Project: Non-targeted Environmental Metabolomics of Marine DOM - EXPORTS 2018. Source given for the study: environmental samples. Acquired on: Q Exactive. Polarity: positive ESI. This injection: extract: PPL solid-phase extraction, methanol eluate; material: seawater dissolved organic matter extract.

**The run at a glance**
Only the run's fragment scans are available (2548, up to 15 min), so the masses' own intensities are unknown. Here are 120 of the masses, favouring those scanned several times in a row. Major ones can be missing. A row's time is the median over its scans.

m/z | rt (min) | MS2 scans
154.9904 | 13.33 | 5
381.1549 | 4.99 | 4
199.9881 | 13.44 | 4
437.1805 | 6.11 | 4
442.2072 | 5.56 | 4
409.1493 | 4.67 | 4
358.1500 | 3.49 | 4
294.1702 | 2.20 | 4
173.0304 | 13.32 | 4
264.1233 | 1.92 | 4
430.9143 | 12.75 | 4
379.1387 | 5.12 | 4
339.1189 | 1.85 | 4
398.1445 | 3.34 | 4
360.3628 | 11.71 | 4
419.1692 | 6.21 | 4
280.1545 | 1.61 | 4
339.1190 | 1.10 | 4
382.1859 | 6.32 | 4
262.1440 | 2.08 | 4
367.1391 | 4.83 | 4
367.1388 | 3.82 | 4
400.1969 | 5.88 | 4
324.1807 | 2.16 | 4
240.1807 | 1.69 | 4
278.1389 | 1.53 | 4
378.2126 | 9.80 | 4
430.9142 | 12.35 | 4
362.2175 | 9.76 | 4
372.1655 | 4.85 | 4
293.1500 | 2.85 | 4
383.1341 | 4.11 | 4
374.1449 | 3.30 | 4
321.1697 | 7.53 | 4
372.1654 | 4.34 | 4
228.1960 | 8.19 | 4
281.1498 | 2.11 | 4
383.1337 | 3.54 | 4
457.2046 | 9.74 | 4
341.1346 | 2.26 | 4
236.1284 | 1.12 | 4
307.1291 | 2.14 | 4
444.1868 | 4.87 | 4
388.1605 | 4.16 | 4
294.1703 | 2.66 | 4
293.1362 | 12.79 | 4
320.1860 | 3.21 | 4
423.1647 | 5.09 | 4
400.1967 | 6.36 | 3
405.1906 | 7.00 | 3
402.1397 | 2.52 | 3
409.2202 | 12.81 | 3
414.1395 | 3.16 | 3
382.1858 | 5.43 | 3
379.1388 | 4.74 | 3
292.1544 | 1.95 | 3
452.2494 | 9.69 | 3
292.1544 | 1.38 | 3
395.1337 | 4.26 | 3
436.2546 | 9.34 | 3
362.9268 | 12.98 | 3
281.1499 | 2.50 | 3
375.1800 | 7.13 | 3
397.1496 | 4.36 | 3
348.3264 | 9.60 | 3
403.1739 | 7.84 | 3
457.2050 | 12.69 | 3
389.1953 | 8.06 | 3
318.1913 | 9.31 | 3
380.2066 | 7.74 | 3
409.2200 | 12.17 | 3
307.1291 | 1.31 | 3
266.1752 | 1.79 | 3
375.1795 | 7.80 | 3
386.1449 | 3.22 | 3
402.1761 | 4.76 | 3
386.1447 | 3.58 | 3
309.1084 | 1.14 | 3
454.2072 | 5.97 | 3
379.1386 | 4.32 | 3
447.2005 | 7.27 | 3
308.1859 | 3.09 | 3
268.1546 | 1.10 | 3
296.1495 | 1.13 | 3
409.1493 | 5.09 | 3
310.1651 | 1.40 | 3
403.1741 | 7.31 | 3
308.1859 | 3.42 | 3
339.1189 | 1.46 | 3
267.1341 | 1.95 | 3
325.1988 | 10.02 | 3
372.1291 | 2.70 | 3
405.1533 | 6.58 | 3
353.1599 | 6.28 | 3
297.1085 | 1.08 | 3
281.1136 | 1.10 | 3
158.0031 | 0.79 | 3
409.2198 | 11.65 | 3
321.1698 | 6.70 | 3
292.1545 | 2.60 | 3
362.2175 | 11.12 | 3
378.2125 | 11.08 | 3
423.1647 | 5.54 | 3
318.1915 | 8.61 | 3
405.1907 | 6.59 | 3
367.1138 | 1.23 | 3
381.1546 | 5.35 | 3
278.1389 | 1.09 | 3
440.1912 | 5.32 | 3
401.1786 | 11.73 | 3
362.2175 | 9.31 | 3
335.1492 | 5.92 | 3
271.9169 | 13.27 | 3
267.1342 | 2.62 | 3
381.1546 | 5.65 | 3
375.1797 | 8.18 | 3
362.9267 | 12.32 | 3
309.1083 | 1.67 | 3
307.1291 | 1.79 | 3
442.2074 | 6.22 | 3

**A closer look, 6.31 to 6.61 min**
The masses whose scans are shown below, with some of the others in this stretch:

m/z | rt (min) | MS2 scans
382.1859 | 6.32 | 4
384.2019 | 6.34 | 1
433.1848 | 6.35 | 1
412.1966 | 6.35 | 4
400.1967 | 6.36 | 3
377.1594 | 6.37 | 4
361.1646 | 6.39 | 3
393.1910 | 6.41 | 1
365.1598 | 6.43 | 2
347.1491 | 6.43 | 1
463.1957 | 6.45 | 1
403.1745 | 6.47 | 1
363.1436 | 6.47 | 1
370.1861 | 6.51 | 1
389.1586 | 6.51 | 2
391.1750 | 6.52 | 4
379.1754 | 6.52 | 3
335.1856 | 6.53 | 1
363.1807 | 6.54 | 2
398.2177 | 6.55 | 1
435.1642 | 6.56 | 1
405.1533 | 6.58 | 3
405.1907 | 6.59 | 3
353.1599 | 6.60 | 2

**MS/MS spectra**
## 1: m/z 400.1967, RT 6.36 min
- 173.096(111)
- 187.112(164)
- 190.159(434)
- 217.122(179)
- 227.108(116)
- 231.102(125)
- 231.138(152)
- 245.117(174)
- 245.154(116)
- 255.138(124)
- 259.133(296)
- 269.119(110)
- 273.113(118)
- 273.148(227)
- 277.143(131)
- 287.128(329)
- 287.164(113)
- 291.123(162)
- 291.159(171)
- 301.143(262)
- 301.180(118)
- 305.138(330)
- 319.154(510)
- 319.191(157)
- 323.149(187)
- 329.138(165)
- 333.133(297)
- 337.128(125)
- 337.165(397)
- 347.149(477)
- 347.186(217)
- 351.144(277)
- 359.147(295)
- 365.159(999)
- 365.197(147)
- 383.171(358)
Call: Composition C19H30NO8+; not identified further. Estimated probability 1.00.
Peaks:
- m/z 173.096 C12H13O+
- m/z 187.112 C13H15O+
- m/z 190.159 C13H20N+
- m/z 217.122 C14H17O2+
- m/z 231.138 C15H19O2+
- m/z 245.154 C16H21O2+
- m/z 255.138 C17H19O2+
- m/z 259.133 C16H19O3+
- m/z 273.113 C16H17O4+
- m/z 273.148 C17H21O3+
- m/z 277.143 C16H21O4+
- m/z 287.128 C17H19O4+
- m/z 287.164 C18H23O3+
- m/z 291.123 C16H19O5+
- m/z 291.159 C17H23O4+
- m/z 301.143 C18H21O4+
- m/z 305.138 C17H21O5+
- m/z 319.154 C18H23O5+
- m/z 323.149 C17H23O6+ (loss of C2H7NO2)
- m/z 329.138 C19H21O5+
- m/z 333.133 C18H21O6+
- m/z 337.128 C17H21O7+
- m/z 337.165 C18H25O6+ (loss of CH5NO2)
- m/z 347.149 C19H23O6+ (loss of 2 H2O + NH3)
- m/z 351.144 C18H23O7+
- m/z 365.159 C19H25O7+ (loss of H2O + NH3)
- m/z 383.171 C19H27O8+ (loss of NH3)

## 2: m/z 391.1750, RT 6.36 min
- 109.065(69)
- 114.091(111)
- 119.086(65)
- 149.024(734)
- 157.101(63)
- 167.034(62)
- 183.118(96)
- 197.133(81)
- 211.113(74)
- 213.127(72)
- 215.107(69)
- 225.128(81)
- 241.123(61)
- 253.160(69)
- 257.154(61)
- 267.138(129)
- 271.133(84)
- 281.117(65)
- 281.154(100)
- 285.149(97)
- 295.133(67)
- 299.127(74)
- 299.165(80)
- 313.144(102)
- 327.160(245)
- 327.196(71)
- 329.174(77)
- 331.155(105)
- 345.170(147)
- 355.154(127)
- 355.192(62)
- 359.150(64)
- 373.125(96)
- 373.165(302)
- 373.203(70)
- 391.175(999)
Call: Composition C21H27O7+; not identified further. Estimated probability 1.00.
Peaks:
- m/z 109.065 C7H9O+
- m/z 119.086 C9H11+
- m/z 149.024 C8H5O3+
- m/z 157.101 C12H13+
- m/z 167.034 C8H7O4+
- m/z 183.118 C14H15+
- m/z 197.133 C15H17+
- m/z 213.127 C15H17O+
- m/z 215.107 C14H15O2+
- m/z 225.128 C16H17O+
- m/z 241.123 C16H17O2+
- m/z 257.154 C17H21O2+
- m/z 267.138 C18H19O2+
- m/z 271.133 C17H19O3+
- m/z 281.117 C18H17O3+
- m/z 281.154 C19H21O2+
- m/z 285.149 C18H21O3+
- m/z 295.133 C19H19O3+
- m/z 299.127 C18H19O4+ (loss of C3H8O3)
- m/z 299.165 C19H23O3+ (loss of C2H4O4)
- m/z 313.144 C19H21O4+ (loss of C2H6O3)
- m/z 327.160 C20H23O4+ (loss of CH2O2 + H2O)
- m/z 329.174 C20H25O4+ (loss of CH2O3)
- m/z 331.155 C19H23O5+ (loss of C2H4O2)
- m/z 345.170 C20H25O5+ (loss of CH2O2)
- m/z 355.154 C21H23O5+ (loss of 2 H2O)
- m/z 359.150 C20H23O6+ (loss of CH4O)
- m/z 373.165 C21H25O6+ (loss of H2O)
- m/z 391.175 C21H27O7+ precursor

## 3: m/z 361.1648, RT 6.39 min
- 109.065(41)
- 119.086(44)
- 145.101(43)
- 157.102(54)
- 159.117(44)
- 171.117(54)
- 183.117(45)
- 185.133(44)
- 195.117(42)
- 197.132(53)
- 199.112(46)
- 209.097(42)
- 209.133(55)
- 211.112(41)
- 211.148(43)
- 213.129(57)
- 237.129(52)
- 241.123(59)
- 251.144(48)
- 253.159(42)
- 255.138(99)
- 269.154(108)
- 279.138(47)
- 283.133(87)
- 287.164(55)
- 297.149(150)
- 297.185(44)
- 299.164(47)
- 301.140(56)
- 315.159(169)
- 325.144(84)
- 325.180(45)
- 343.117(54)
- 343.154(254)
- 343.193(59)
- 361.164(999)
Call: Composition C20H25O6+; not identified further. Estimated probability 1.00.
Peaks:
- m/z 109.065 C7H9O+
- m/z 119.086 C9H11+
- m/z 145.101 C11H13+
- m/z 157.102 C12H13+
- m/z 159.117 C12H15+
- m/z 171.117 C13H15+
- m/z 183.117 C14H15+
- m/z 185.133 C14H17+
- m/z 195.117 C15H15+
- m/z 197.132 C15H17+
- m/z 199.112 C14H15O+
- m/z 209.097 C15H13O+
- m/z 209.133 C16H17+
- m/z 211.112 C15H15O+
- m/z 211.148 C16H19+
- m/z 241.123 C16H17O2+
- m/z 251.144 C18H19O+
- m/z 253.159 C18H21O+
- m/z 255.138 C17H19O2+
- m/z 269.154 C18H21O2+ (loss of C2H4O4)
- m/z 279.138 C19H19O2+
- m/z 283.133 C18H19O3+ (loss of C2H6O3)
- m/z 287.164 C18H23O3+ (loss of C2H2O3)
- m/z 297.149 C19H21O3+ (loss of CH2O2 + H2O)
- m/z 299.164 C19H23O3+ (loss of CH2O3)
- m/z 315.159 C19H23O4+ (loss of CH2O2)
- m/z 325.144 C20H21O4+ (loss of 2 H2O)
- m/z 343.154 C20H23O5+ (loss of H2O)
- m/z 361.164 C20H25O6+ precursor

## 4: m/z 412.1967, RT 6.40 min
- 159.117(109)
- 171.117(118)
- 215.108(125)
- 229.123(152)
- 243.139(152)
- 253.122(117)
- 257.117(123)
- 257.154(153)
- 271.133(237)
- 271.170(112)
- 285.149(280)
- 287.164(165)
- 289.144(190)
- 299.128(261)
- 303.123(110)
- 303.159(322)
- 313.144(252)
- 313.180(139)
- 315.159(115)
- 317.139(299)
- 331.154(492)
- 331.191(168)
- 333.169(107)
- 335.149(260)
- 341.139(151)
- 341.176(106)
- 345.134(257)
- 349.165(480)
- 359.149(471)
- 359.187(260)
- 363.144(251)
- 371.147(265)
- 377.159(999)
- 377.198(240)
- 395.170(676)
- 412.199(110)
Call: Likely formula C20H26O8 ([M+NH4]+, ion C20H30NO8+). Estimated probability 0.97.
Peaks:
- m/z 159.117 C12H15+
- m/z 171.117 C13H15+
- m/z 215.108 C14H15O2+
- m/z 229.123 C15H17O2+
- m/z 253.122 C17H17O2+
- m/z 257.154 C17H21O2+
- m/z 271.133 C17H19O3+
- m/z 271.170 C18H23O2+
- m/z 285.149 C18H21O3+
- m/z 287.164 C18H23O3+
- m/z 289.144 C17H21O4+
- m/z 299.128 C18H19O4+
- m/z 303.123 C17H19O5+
- m/z 303.159 C18H23O4+
- m/z 313.144 C19H21O4+
- m/z 315.159 C19H23O4+
- m/z 317.139 C18H21O5+
- m/z 331.154 C19H23O5+
- m/z 333.169 C19H25O5+ (loss of CH5NO3)
- m/z 335.149 C18H23O6+ (loss of C2H7NO2)
- m/z 341.139 C20H21O5+
- m/z 345.134 C19H21O6+
- m/z 349.165 C19H25O6+ (loss of CH5NO2)
- m/z 359.149 C20H23O6+ (loss of 2 H2O + NH3)
- m/z 363.144 C19H23O7+
- m/z 377.159 C20H25O7+ (loss of H2O + NH3)
- m/z 395.170 C20H27O8+ (loss of NH3)
- m/z 412.199 C20H30NO8+ precursor

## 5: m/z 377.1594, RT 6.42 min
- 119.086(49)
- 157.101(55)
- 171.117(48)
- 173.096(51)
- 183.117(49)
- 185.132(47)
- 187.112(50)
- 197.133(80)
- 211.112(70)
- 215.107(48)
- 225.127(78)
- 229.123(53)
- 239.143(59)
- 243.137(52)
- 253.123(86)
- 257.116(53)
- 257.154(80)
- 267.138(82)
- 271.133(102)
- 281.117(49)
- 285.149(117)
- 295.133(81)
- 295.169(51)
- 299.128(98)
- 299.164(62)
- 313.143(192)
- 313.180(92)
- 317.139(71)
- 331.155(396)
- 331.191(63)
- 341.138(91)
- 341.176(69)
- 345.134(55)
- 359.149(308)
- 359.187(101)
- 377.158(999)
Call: Composition C20H25O7+; not identified further. Estimated probability 1.00.
Peaks:
- m/z 119.086 C9H11+
- m/z 157.101 C12H13+
- m/z 171.117 C13H15+
- m/z 173.096 C12H13O+
- m/z 183.117 C14H15+
- m/z 185.132 C14H17+
- m/z 187.112 C13H15O+
- m/z 197.133 C15H17+
- m/z 211.112 C15H15O+
- m/z 215.107 C14H15O2+
- m/z 225.127 C16H17O+
- m/z 229.123 C15H17O2+
- m/z 239.143 C17H19O+
- m/z 243.137 C16H19O2+
- m/z 253.123 C17H17O2+
- m/z 257.154 C17H21O2+
- m/z 267.138 C18H19O2+
- m/z 271.133 C17H19O3+
- m/z 281.117 C18H17O3+
- m/z 285.149 C18H21O3+ (loss of C2H4O4)
- m/z 295.133 C19H19O3+
- m/z 299.128 C18H19O4+ (loss of C2H6O3)
- m/z 299.164 C19H23O3+ (loss of CH2O4)
- m/z 313.143 C19H21O4+ (loss of CH2O2 + H2O)
- m/z 317.139 C18H21O5+ (loss of C2H4O2)
- m/z 331.155 C19H23O5+ (loss of CH2O2)
- m/z 341.138 C20H21O5+ (loss of 2 H2O)
- m/z 345.134 C19H21O6+ (loss of CH4O)
- m/z 359.149 C20H23O6+ (loss of H2O)
- m/z 377.158 C20H25O7+ precursor

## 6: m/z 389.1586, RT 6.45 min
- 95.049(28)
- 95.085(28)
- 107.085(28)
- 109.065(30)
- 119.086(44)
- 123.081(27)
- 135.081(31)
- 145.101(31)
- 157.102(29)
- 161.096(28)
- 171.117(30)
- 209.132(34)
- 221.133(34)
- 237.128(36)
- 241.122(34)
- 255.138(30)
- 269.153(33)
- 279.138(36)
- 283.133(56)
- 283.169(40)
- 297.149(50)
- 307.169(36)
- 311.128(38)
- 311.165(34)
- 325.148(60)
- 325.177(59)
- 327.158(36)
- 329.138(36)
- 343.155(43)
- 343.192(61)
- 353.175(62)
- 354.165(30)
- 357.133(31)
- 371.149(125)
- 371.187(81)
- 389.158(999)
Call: Composition C21H25O7+; not identified further. Possibly formed in the source. Estimated probability 0.94.
Peaks:
- m/z 95.049 C6H7O+
- m/z 95.085 C7H11+
- m/z 107.085 C8H11+
- m/z 109.065 C7H9O+
- m/z 119.086 C9H11+
- m/z 123.081 C8H11O+
- m/z 135.081 C9H11O+
- m/z 145.101 C11H13+
- m/z 157.102 C12H13+
- m/z 161.096 C11H13O+
- m/z 171.117 C13H15+
- m/z 209.132 C16H17+
- m/z 221.133 C17H17+
- m/z 237.128 C17H17O+
- m/z 241.122 C16H17O2+
- m/z 255.138 C17H19O2+
- m/z 269.153 C18H21O2+
- m/z 279.138 C19H19O2+
- m/z 283.133 C18H19O3+
- m/z 283.169 C19H23O2+
- m/z 297.149 C19H21O3+ (loss of C2H4O4)
- m/z 311.128 C19H19O4+ (loss of C2H6O3)
- m/z 311.165 C20H23O3+ (loss of CH2O4)
- m/z 329.138 C19H21O5+ (loss of C2H4O2)
- m/z 343.155 C20H23O5+ (loss of CH2O2)
- m/z 357.133 C20H21O6+ (loss of CH4O)
- m/z 371.149 C21H23O6+ (loss of H2O)
- m/z 389.158 C21H25O7+ precursor

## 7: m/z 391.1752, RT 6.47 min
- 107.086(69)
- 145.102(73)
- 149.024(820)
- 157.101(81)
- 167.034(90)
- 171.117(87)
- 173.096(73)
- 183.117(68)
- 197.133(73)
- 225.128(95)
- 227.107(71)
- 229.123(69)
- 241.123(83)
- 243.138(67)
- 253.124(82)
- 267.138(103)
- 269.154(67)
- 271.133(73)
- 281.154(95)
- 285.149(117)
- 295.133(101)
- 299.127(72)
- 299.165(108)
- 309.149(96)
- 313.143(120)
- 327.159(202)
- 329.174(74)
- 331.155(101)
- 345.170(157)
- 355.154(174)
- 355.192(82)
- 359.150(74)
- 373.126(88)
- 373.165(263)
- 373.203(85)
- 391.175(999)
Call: Composition C21H27O7+; not identified further. Estimated probability 0.99.
Peaks:
- m/z 107.086 C8H11+
- m/z 145.102 C11H13+
- m/z 149.024 C8H5O3+
- m/z 157.101 C12H13+
- m/z 167.034 C8H7O4+
- m/z 171.117 C13H15+
- m/z 173.096 C12H13O+
- m/z 183.117 C14H15+
- m/z 197.133 C15H17+
- m/z 225.128 C16H17O+
- m/z 227.107 C15H15O2+
- m/z 229.123 C15H17O2+
- m/z 241.123 C16H17O2+
- m/z 243.138 C16H19O2+
- m/z 267.138 C18H19O2+
- m/z 269.154 C18H21O2+
- m/z 271.133 C17H19O3+
- m/z 281.154 C19H21O2+
- m/z 285.149 C18H21O3+
- m/z 295.133 C19H19O3+
- m/z 299.127 C18H19O4+ (loss of C3H8O3)
- m/z 299.165 C19H23O3+ (loss of C2H4O4)
- m/z 309.149 C20H21O3+
- m/z 313.143 C19H21O4+ (loss of C2H6O3)
- m/z 327.159 C20H23O4+ (loss of CH2O2 + H2O)
- m/z 331.155 C19H23O5+ (loss of C2H4O2)
- m/z 345.170 C20H25O5+ (loss of CH2O2)
- m/z 355.154 C21H23O5+ (loss of 2 H2O)
- m/z 359.150 C20H23O6+ (loss of CH4O)
- m/z 373.165 C21H25O6+ (loss of H2O)
- m/z 391.175 C21H27O7+ precursor

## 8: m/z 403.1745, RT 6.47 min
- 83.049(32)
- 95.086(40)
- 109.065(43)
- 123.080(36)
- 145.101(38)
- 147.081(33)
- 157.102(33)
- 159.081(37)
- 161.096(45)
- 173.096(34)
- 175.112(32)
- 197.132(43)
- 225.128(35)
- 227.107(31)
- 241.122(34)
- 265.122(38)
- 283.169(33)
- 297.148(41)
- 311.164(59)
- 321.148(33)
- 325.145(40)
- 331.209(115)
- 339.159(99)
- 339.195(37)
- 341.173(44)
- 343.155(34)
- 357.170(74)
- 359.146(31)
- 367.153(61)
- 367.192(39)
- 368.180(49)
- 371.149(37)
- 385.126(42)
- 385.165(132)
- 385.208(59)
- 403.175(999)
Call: Composition C22H27O7+; not identified further. Estimated probability 0.99.
Peaks:
- m/z 83.049 C5H7O+
- m/z 95.086 C7H11+
- m/z 109.065 C7H9O+
- m/z 123.080 C8H11O+
- m/z 145.101 C11H13+
- m/z 147.081 C10H11O+
- m/z 157.102 C12H13+
- m/z 159.081 C11H11O+
- m/z 161.096 C11H13O+
- m/z 173.096 C12H13O+
- m/z 175.112 C12H15O+
- m/z 197.132 C15H17+
- m/z 225.128 C16H17O+
- m/z 227.107 C15H15O2+
- m/z 241.122 C16H17O2+
- m/z 265.122 C18H17O2+
- m/z 283.169 C19H23O2+
- m/z 297.148 C19H21O3+
- m/z 311.164 C20H23O3+ (loss of C2H4O4)
- m/z 339.159 C21H23O4+ (loss of CH2O2 + H2O)
- m/z 357.170 C21H25O5+ (loss of CH2O2)
- m/z 367.153 C22H23O5+ (loss of 2 H2O)
- m/z 371.149 C21H23O6+ (loss of CH4O)
- m/z 385.165 C22H25O6+ (loss of H2O)
- m/z 403.175 C22H27O7+ precursor

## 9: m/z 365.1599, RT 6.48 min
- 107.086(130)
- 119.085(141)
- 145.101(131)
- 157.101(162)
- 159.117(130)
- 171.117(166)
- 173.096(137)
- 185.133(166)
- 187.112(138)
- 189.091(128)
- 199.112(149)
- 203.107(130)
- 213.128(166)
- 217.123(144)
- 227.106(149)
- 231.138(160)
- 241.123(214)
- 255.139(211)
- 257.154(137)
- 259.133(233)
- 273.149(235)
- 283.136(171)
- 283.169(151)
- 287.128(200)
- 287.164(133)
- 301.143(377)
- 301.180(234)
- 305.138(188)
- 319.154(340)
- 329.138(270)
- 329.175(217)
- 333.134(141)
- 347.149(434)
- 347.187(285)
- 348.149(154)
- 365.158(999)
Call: Composition C19H25O7+; not identified further. Estimated probability 1.00.
Peaks:
- m/z 107.086 C8H11+
- m/z 119.085 C9H11+
- m/z 145.101 C11H13+
- m/z 157.101 C12H13+
- m/z 159.117 C12H15+
- m/z 171.117 C13H15+
- m/z 173.096 C12H13O+
- m/z 185.133 C14H17+
- m/z 187.112 C13H15O+
- m/z 189.091 C12H13O2+
- m/z 199.112 C14H15O+
- m/z 203.107 C13H15O2+
- m/z 213.128 C15H17O+
- m/z 217.123 C14H17O2+
- m/z 227.106 C15H15O2+
- m/z 231.138 C15H19O2+
- m/z 241.123 C16H17O2+
- m/z 255.139 C17H19O2+
- m/z 257.154 C17H21O2+
- m/z 259.133 C16H19O3+
- m/z 273.149 C17H21O3+ (loss of C2H4O4)
- m/z 287.128 C17H19O4+ (loss of C2H6O3)
- m/z 287.164 C18H23O3+ (loss of CH2O4)
- m/z 301.143 C18H21O4+ (loss of CH2O2 + H2O)
- m/z 305.138 C17H21O5+ (loss of C2H4O2)
- m/z 319.154 C18H23O5+ (loss of CH2O2)
- m/z 329.138 C19H21O5+ (loss of 2 H2O)
- m/z 333.134 C18H21O6+ (loss of CH4O)
- m/z 347.149 C19H23O6+ (loss of H2O)
- m/z 365.158 C19H25O7+ precursor

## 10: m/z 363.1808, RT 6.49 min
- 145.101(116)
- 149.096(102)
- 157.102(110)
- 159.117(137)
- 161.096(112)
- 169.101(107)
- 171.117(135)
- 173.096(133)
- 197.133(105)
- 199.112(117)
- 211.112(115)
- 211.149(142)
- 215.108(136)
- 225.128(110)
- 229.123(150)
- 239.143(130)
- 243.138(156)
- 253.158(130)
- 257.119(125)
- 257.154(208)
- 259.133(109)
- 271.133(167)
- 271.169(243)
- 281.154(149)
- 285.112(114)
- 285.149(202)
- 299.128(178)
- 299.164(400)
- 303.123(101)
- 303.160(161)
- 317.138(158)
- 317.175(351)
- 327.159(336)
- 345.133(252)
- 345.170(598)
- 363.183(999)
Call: Composition C20H27O6+; not identified further. Estimated probability 1.00.
Peaks:
- m/z 145.101 C11H13+
- m/z 149.096 C10H13O+
- m/z 157.102 C12H13+
- m/z 159.117 C12H15+
- m/z 161.096 C11H13O+
- m/z 169.101 C13H13+
- m/z 171.117 C13H15+
- m/z 173.096 C12H13O+
- m/z 197.133 C15H17+
- m/z 199.112 C14H15O+
- m/z 211.112 C15H15O+
- m/z 211.149 C16H19+
- m/z 215.108 C14H15O2+
- m/z 225.128 C16H17O+
- m/z 229.123 C15H17O2+
- m/z 239.143 C17H19O+
- m/z 243.138 C16H19O2+
- m/z 253.158 C18H21O+
- m/z 257.154 C17H21O2+
- m/z 259.133 C16H19O3+
- m/z 271.133 C17H19O3+ (loss of C3H8O3)
- m/z 271.169 C18H23O2+ (loss of C2H4O4)
- m/z 281.154 C19H21O2+
- m/z 285.112 C17H17O4+
- m/z 285.149 C18H21O3+ (loss of C2H6O3)
- m/z 299.128 C18H19O4+
- m/z 299.164 C19H23O3+ (loss of CH2O2 + H2O)
- m/z 303.123 C17H19O5+ (loss of C3H8O)
- m/z 303.160 C18H23O4+ (loss of C2H4O2)
- m/z 317.138 C18H21O5+ (loss of C2H6O)
- m/z 317.175 C19H25O4+ (loss of CH2O2)
- m/z 327.159 C20H23O4+ (loss of 2 H2O)
- m/z 345.170 C20H25O5+ (loss of H2O)
- m/z 363.183 C20H27O6+ precursor

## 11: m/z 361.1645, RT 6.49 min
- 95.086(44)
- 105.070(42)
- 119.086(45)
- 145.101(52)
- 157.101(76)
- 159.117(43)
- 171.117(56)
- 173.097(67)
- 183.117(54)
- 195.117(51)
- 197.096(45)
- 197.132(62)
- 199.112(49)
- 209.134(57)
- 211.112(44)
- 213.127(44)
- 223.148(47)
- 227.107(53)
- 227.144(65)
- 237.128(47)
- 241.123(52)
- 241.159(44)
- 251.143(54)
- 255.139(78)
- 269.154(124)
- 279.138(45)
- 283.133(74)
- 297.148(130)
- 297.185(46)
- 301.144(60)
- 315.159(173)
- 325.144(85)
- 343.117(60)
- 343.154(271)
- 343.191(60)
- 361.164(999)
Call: Composition C20H25O6+; not identified further. Estimated probability 1.00.
Peaks:
- m/z 95.086 C7H11+
- m/z 105.070 C8H9+
- m/z 119.086 C9H11+
- m/z 145.101 C11H13+
- m/z 157.101 C12H13+
- m/z 159.117 C12H15+
- m/z 171.117 C13H15+
- m/z 173.097 C12H13O+
- m/z 183.117 C14H15+
- m/z 195.117 C15H15+
- m/z 197.096 C14H13O+
- m/z 197.132 C15H17+
- m/z 199.112 C14H15O+
- m/z 211.112 C15H15O+
- m/z 213.127 C15H17O+
- m/z 223.148 C17H19+
- m/z 227.107 C15H15O2+
- m/z 227.144 C16H19O+
- m/z 237.128 C17H17O+
- m/z 241.123 C16H17O2+
- m/z 241.159 C17H21O+
- m/z 251.143 C18H19O+
- m/z 255.139 C17H19O2+
- m/z 269.154 C18H21O2+ (loss of C2H4O4)
- m/z 279.138 C19H19O2+
- m/z 283.133 C18H19O3+ (loss of C2H6O3)
- m/z 297.148 C19H21O3+ (loss of CH2O2 + H2O)
- m/z 301.144 C18H21O4+ (loss of C2H4O2)
- m/z 315.159 C19H23O4+ (loss of CH2O2)
- m/z 325.144 C20H21O4+ (loss of 2 H2O)
- m/z 343.154 C20H23O5+ (loss of H2O)
- m/z 361.164 C20H25O6+ precursor

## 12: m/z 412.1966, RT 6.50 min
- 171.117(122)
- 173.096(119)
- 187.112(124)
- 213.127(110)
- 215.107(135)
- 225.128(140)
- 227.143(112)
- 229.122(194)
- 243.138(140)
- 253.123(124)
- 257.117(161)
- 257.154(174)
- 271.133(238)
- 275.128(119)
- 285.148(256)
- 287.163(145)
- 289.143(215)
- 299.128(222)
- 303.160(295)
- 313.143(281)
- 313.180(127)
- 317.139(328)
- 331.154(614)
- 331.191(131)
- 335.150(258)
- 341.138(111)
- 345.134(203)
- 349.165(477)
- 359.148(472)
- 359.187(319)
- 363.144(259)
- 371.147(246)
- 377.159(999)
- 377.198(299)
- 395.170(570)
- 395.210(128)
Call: Likely formula C20H26O8 ([M+NH4]+, ion C20H30NO8+). Estimated probability 0.97.
Peaks:
- m/z 171.117 C13H15+
- m/z 173.096 C12H13O+
- m/z 187.112 C13H15O+
- m/z 213.127 C15H17O+
- m/z 215.107 C14H15O2+
- m/z 225.128 C16H17O+
- m/z 227.143 C16H19O+
- m/z 229.122 C15H17O2+
- m/z 243.138 C16H19O2+
- m/z 253.123 C17H17O2+
- m/z 257.154 C17H21O2+
- m/z 271.133 C17H19O3+
- m/z 275.128 C16H19O4+
- m/z 285.148 C18H21O3+
- m/z 287.163 C18H23O3+
- m/z 289.143 C17H21O4+
- m/z 299.128 C18H19O4+
- m/z 303.160 C18H23O4+
- m/z 313.143 C19H21O4+
- m/z 317.139 C18H21O5+
- m/z 331.154 C19H23O5+
- m/z 335.150 C18H23O6+ (loss of C2H7NO2)
- m/z 341.138 C20H21O5+
- m/z 345.134 C19H21O6+
- m/z 349.165 C19H25O6+ (loss of CH5NO2)
- m/z 359.148 C20H23O6+ (loss of 2 H2O + NH3)
- m/z 363.144 C19H23O7+
- m/z 377.159 C20H25O7+ (loss of H2O + NH3)
- m/z 395.170 C20H27O8+ (loss of NH3)

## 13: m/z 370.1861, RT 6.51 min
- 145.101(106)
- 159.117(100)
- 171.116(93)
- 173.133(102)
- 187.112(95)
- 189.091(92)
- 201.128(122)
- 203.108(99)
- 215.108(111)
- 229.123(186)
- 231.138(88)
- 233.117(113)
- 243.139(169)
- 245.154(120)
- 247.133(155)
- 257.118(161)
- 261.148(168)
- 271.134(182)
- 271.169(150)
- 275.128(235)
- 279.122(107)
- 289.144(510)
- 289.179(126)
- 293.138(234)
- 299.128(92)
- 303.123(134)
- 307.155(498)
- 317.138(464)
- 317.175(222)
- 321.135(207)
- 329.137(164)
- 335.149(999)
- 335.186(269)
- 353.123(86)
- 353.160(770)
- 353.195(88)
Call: Likely formula C18H24O7 ([M+NH4]+, ion C18H28NO7+). Estimated probability 0.97.
Peaks:
- m/z 145.101 C11H13+
- m/z 159.117 C12H15+
- m/z 171.116 C13H15+
- m/z 173.133 C13H17+
- m/z 187.112 C13H15O+
- m/z 189.091 C12H13O2+
- m/z 201.128 C14H17O+
- m/z 203.108 C13H15O2+
- m/z 229.123 C15H17O2+
- m/z 231.138 C15H19O2+
- m/z 233.117 C14H17O3+
- m/z 243.139 C16H19O2+
- m/z 245.154 C16H21O2+
- m/z 247.133 C15H19O3+
- m/z 257.118 C16H17O3+
- m/z 261.148 C16H21O3+
- m/z 271.134 C17H19O3+
- m/z 275.128 C16H19O4+
- m/z 279.122 C15H19O5+ (loss of C3H9NO2)
- m/z 289.144 C17H21O4+
- m/z 293.138 C16H21O5+ (loss of C2H7NO2)
- m/z 299.128 C18H19O4+
- m/z 303.123 C17H19O5+
- m/z 307.155 C17H23O5+ (loss of CH5NO2)
- m/z 317.138 C18H21O5+ (loss of 2 H2O + NH3)
- m/z 335.149 C18H23O6+ (loss of H2O + NH3)
- m/z 353.160 C18H25O7+ (loss of NH3)

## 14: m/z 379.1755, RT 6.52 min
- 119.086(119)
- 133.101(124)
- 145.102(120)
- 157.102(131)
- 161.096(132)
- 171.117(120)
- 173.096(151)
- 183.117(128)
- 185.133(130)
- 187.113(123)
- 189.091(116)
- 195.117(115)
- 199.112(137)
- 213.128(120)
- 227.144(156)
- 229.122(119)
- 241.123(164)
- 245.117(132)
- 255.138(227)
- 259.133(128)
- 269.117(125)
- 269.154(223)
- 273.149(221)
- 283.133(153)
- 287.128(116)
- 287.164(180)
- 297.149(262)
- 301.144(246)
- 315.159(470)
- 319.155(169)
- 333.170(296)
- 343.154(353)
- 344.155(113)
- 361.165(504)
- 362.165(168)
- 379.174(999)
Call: Composition C20H27O7+; not identified further. Estimated probability 1.00.
Peaks:
- m/z 119.086 C9H11+
- m/z 133.101 C10H13+
- m/z 145.102 C11H13+
- m/z 157.102 C12H13+
- m/z 161.096 C11H13O+
- m/z 171.117 C13H15+
- m/z 173.096 C12H13O+
- m/z 183.117 C14H15+
- m/z 185.133 C14H17+
- m/z 187.113 C13H15O+
- m/z 189.091 C12H13O2+
- m/z 195.117 C15H15+
- m/z 199.112 C14H15O+
- m/z 213.128 C15H17O+
- m/z 227.144 C16H19O+
- m/z 229.122 C15H17O2+
- m/z 245.117 C15H17O3+
- m/z 255.138 C17H19O2+
- m/z 259.133 C16H19O3+
- m/z 269.117 C17H17O3+
- m/z 269.154 C18H21O2+
- m/z 273.149 C17H21O3+
- m/z 283.133 C18H19O3+
- m/z 287.128 C17H19O4+ (loss of C3H8O3)
- m/z 287.164 C18H23O3+ (loss of C2H4O4)
- m/z 297.149 C19H21O3+
- m/z 301.144 C18H21O4+ (loss of C2H6O3)
- m/z 315.159 C19H23O4+ (loss of CH2O2 + H2O)
- m/z 319.155 C18H23O5+ (loss of C2H4O2)
- m/z 333.170 C19H25O5+ (loss of CH2O2)
- m/z 343.154 C20H23O5+ (loss of 2 H2O)
- m/z 361.165 C20H25O6+ (loss of H2O)
- m/z 379.174 C20H27O7+ precursor

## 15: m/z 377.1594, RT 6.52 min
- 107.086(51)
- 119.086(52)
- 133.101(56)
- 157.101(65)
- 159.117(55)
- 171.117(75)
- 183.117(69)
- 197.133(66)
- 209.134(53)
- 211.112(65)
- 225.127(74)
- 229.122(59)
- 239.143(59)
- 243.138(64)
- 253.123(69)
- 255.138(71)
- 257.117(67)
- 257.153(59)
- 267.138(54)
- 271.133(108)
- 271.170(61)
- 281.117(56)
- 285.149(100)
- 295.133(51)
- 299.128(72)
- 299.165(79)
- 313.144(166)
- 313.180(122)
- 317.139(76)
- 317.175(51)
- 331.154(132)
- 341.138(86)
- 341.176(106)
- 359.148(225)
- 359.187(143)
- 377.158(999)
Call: Composition C20H25O7+; not identified further. Estimated probability 1.00.
Peaks:
- m/z 107.086 C8H11+
- m/z 119.086 C9H11+
- m/z 133.101 C10H13+
- m/z 157.101 C12H13+
- m/z 159.117 C12H15+
- m/z 171.117 C13H15+
- m/z 183.117 C14H15+
- m/z 197.133 C15H17+
- m/z 211.112 C15H15O+
- m/z 225.127 C16H17O+
- m/z 229.122 C15H17O2+
- m/z 239.143 C17H19O+
- m/z 243.138 C16H19O2+
- m/z 253.123 C17H17O2+
- m/z 255.138 C17H19O2+
- m/z 257.117 C16H17O3+
- m/z 257.153 C17H21O2+
- m/z 267.138 C18H19O2+
- m/z 271.133 C17H19O3+
- m/z 271.170 C18H23O2+
- m/z 281.117 C18H17O3+
- m/z 285.149 C18H21O3+ (loss of C2H4O4)
- m/z 295.133 C19H19O3+
- m/z 299.128 C18H19O4+ (loss of C2H6O3)
- m/z 299.165 C19H23O3+ (loss of CH2O4)
- m/z 313.144 C19H21O4+ (loss of CH2O2 + H2O)
- m/z 317.139 C18H21O5+ (loss of C2H4O2)
- m/z 331.154 C19H23O5+ (loss of CH2O2)
- m/z 341.138 C20H21O5+ (loss of 2 H2O)
- m/z 359.148 C20H23O6+ (loss of H2O)
- m/z 377.158 C20H25O7+ precursor

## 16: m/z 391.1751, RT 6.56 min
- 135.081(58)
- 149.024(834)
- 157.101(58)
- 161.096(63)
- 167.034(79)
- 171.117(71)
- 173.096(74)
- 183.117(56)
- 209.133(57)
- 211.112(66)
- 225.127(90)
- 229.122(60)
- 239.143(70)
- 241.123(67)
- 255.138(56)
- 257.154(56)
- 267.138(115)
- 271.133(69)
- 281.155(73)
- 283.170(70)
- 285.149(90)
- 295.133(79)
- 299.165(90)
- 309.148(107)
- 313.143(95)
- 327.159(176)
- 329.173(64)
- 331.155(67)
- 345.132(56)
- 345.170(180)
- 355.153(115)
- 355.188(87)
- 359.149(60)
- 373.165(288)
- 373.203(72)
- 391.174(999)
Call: Composition C21H27O7+; not identified further. Estimated probability 1.00.
Peaks:
- m/z 135.081 C9H11O+
- m/z 149.024 C8H5O3+
- m/z 157.101 C12H13+
- m/z 161.096 C11H13O+
- m/z 167.034 C8H7O4+
- m/z 171.117 C13H15+
- m/z 173.096 C12H13O+
- m/z 183.117 C14H15+
- m/z 209.133 C16H17+
- m/z 211.112 C15H15O+
- m/z 225.127 C16H17O+
- m/z 229.122 C15H17O2+
- m/z 239.143 C17H19O+
- m/z 241.123 C16H17O2+
- m/z 255.138 C17H19O2+
- m/z 257.154 C17H21O2+
- m/z 267.138 C18H19O2+
- m/z 271.133 C17H19O3+
- m/z 281.155 C19H21O2+
- m/z 283.170 C19H23O2+
- m/z 285.149 C18H21O3+
- m/z 295.133 C19H19O3+
- m/z 299.165 C19H23O3+ (loss of C2H4O4)
- m/z 309.148 C20H21O3+
- m/z 313.143 C19H21O4+ (loss of C2H6O3)
- m/z 327.159 C20H23O4+ (loss of CH2O2 + H2O)
- m/z 331.155 C19H23O5+ (loss of C2H4O2)
- m/z 345.170 C20H25O5+ (loss of CH2O2)
- m/z 355.153 C21H23O5+ (loss of 2 H2O)
- m/z 359.149 C20H23O6+ (loss of CH4O)
- m/z 373.165 C21H25O6+ (loss of H2O)
- m/z 391.174 C21H27O7+ precursor

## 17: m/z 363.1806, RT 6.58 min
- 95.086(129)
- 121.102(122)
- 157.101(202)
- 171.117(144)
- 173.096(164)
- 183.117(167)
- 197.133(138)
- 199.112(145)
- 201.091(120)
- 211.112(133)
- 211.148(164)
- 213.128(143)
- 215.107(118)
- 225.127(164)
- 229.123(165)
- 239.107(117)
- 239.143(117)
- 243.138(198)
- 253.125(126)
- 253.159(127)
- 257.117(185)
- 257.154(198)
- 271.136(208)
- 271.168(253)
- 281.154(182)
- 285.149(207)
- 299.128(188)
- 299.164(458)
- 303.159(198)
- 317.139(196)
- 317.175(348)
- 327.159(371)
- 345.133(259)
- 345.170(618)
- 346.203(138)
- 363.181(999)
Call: Composition C20H27O6+; not identified further. Estimated probability 1.00.
Peaks:
- m/z 95.086 C7H11+
- m/z 121.102 C9H13+
- m/z 157.101 C12H13+
- m/z 171.117 C13H15+
- m/z 173.096 C12H13O+
- m/z 183.117 C14H15+
- m/z 197.133 C15H17+
- m/z 199.112 C14H15O+
- m/z 201.091 C13H13O2+
- m/z 211.112 C15H15O+
- m/z 211.148 C16H19+
- m/z 213.128 C15H17O+
- m/z 215.107 C14H15O2+
- m/z 225.127 C16H17O+
- m/z 229.123 C15H17O2+
- m/z 239.143 C17H19O+
- m/z 243.138 C16H19O2+
- m/z 253.159 C18H21O+
- m/z 257.117 C16H17O3+
- m/z 257.154 C17H21O2+
- m/z 281.154 C19H21O2+
- m/z 285.149 C18H21O3+ (loss of C2H6O3)
- m/z 299.128 C18H19O4+
- m/z 299.164 C19H23O3+ (loss of CH2O2 + H2O)
- m/z 303.159 C18H23O4+ (loss of C2H4O2)
- m/z 317.139 C18H21O5+ (loss of C2H6O)
- m/z 317.175 C19H25O4+ (loss of CH2O2)
- m/z 327.159 C20H23O4+ (loss of 2 H2O)
- m/z 345.170 C20H25O5+ (loss of H2O)
- m/z 363.181 C20H27O6+ precursor

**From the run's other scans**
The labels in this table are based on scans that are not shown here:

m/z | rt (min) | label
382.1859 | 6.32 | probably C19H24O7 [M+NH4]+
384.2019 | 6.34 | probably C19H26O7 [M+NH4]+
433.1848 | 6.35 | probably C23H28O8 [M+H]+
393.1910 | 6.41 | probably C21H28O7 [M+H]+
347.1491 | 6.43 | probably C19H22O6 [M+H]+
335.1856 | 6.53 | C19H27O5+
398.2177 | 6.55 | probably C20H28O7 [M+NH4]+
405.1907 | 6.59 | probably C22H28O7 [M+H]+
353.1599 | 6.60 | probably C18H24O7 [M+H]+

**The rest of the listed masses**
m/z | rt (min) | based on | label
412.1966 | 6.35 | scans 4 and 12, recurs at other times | probably C20H26O8 [M+NH4]+ (perhaps background, or a peak's tail)
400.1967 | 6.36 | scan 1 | C19H30NO8+
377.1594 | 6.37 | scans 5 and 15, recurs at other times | C20H25O7+ (perhaps background, or a peak's tail)
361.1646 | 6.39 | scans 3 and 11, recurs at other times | C20H25O6+ (perhaps background, or a peak's tail)
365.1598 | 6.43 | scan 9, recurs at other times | C19H25O7+ (perhaps background, or a peak's tail)
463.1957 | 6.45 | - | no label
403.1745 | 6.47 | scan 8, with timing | C22H27O7+, though it may just be [M+Na]+ of the molecule that gives 398.2177 (C20H28O7)
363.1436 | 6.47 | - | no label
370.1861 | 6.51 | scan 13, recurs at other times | probably C18H24O7 [M+NH4]+ (perhaps background, or a peak's tail)
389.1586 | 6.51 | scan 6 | probably C21H25O7+
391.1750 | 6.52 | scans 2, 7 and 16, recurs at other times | C21H27O7+ (perhaps background, or a peak's tail)
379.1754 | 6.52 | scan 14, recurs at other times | C20H27O7+ (perhaps background, or a peak's tail)
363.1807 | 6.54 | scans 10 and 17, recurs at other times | C20H27O6+ (perhaps background, or a peak's tail)
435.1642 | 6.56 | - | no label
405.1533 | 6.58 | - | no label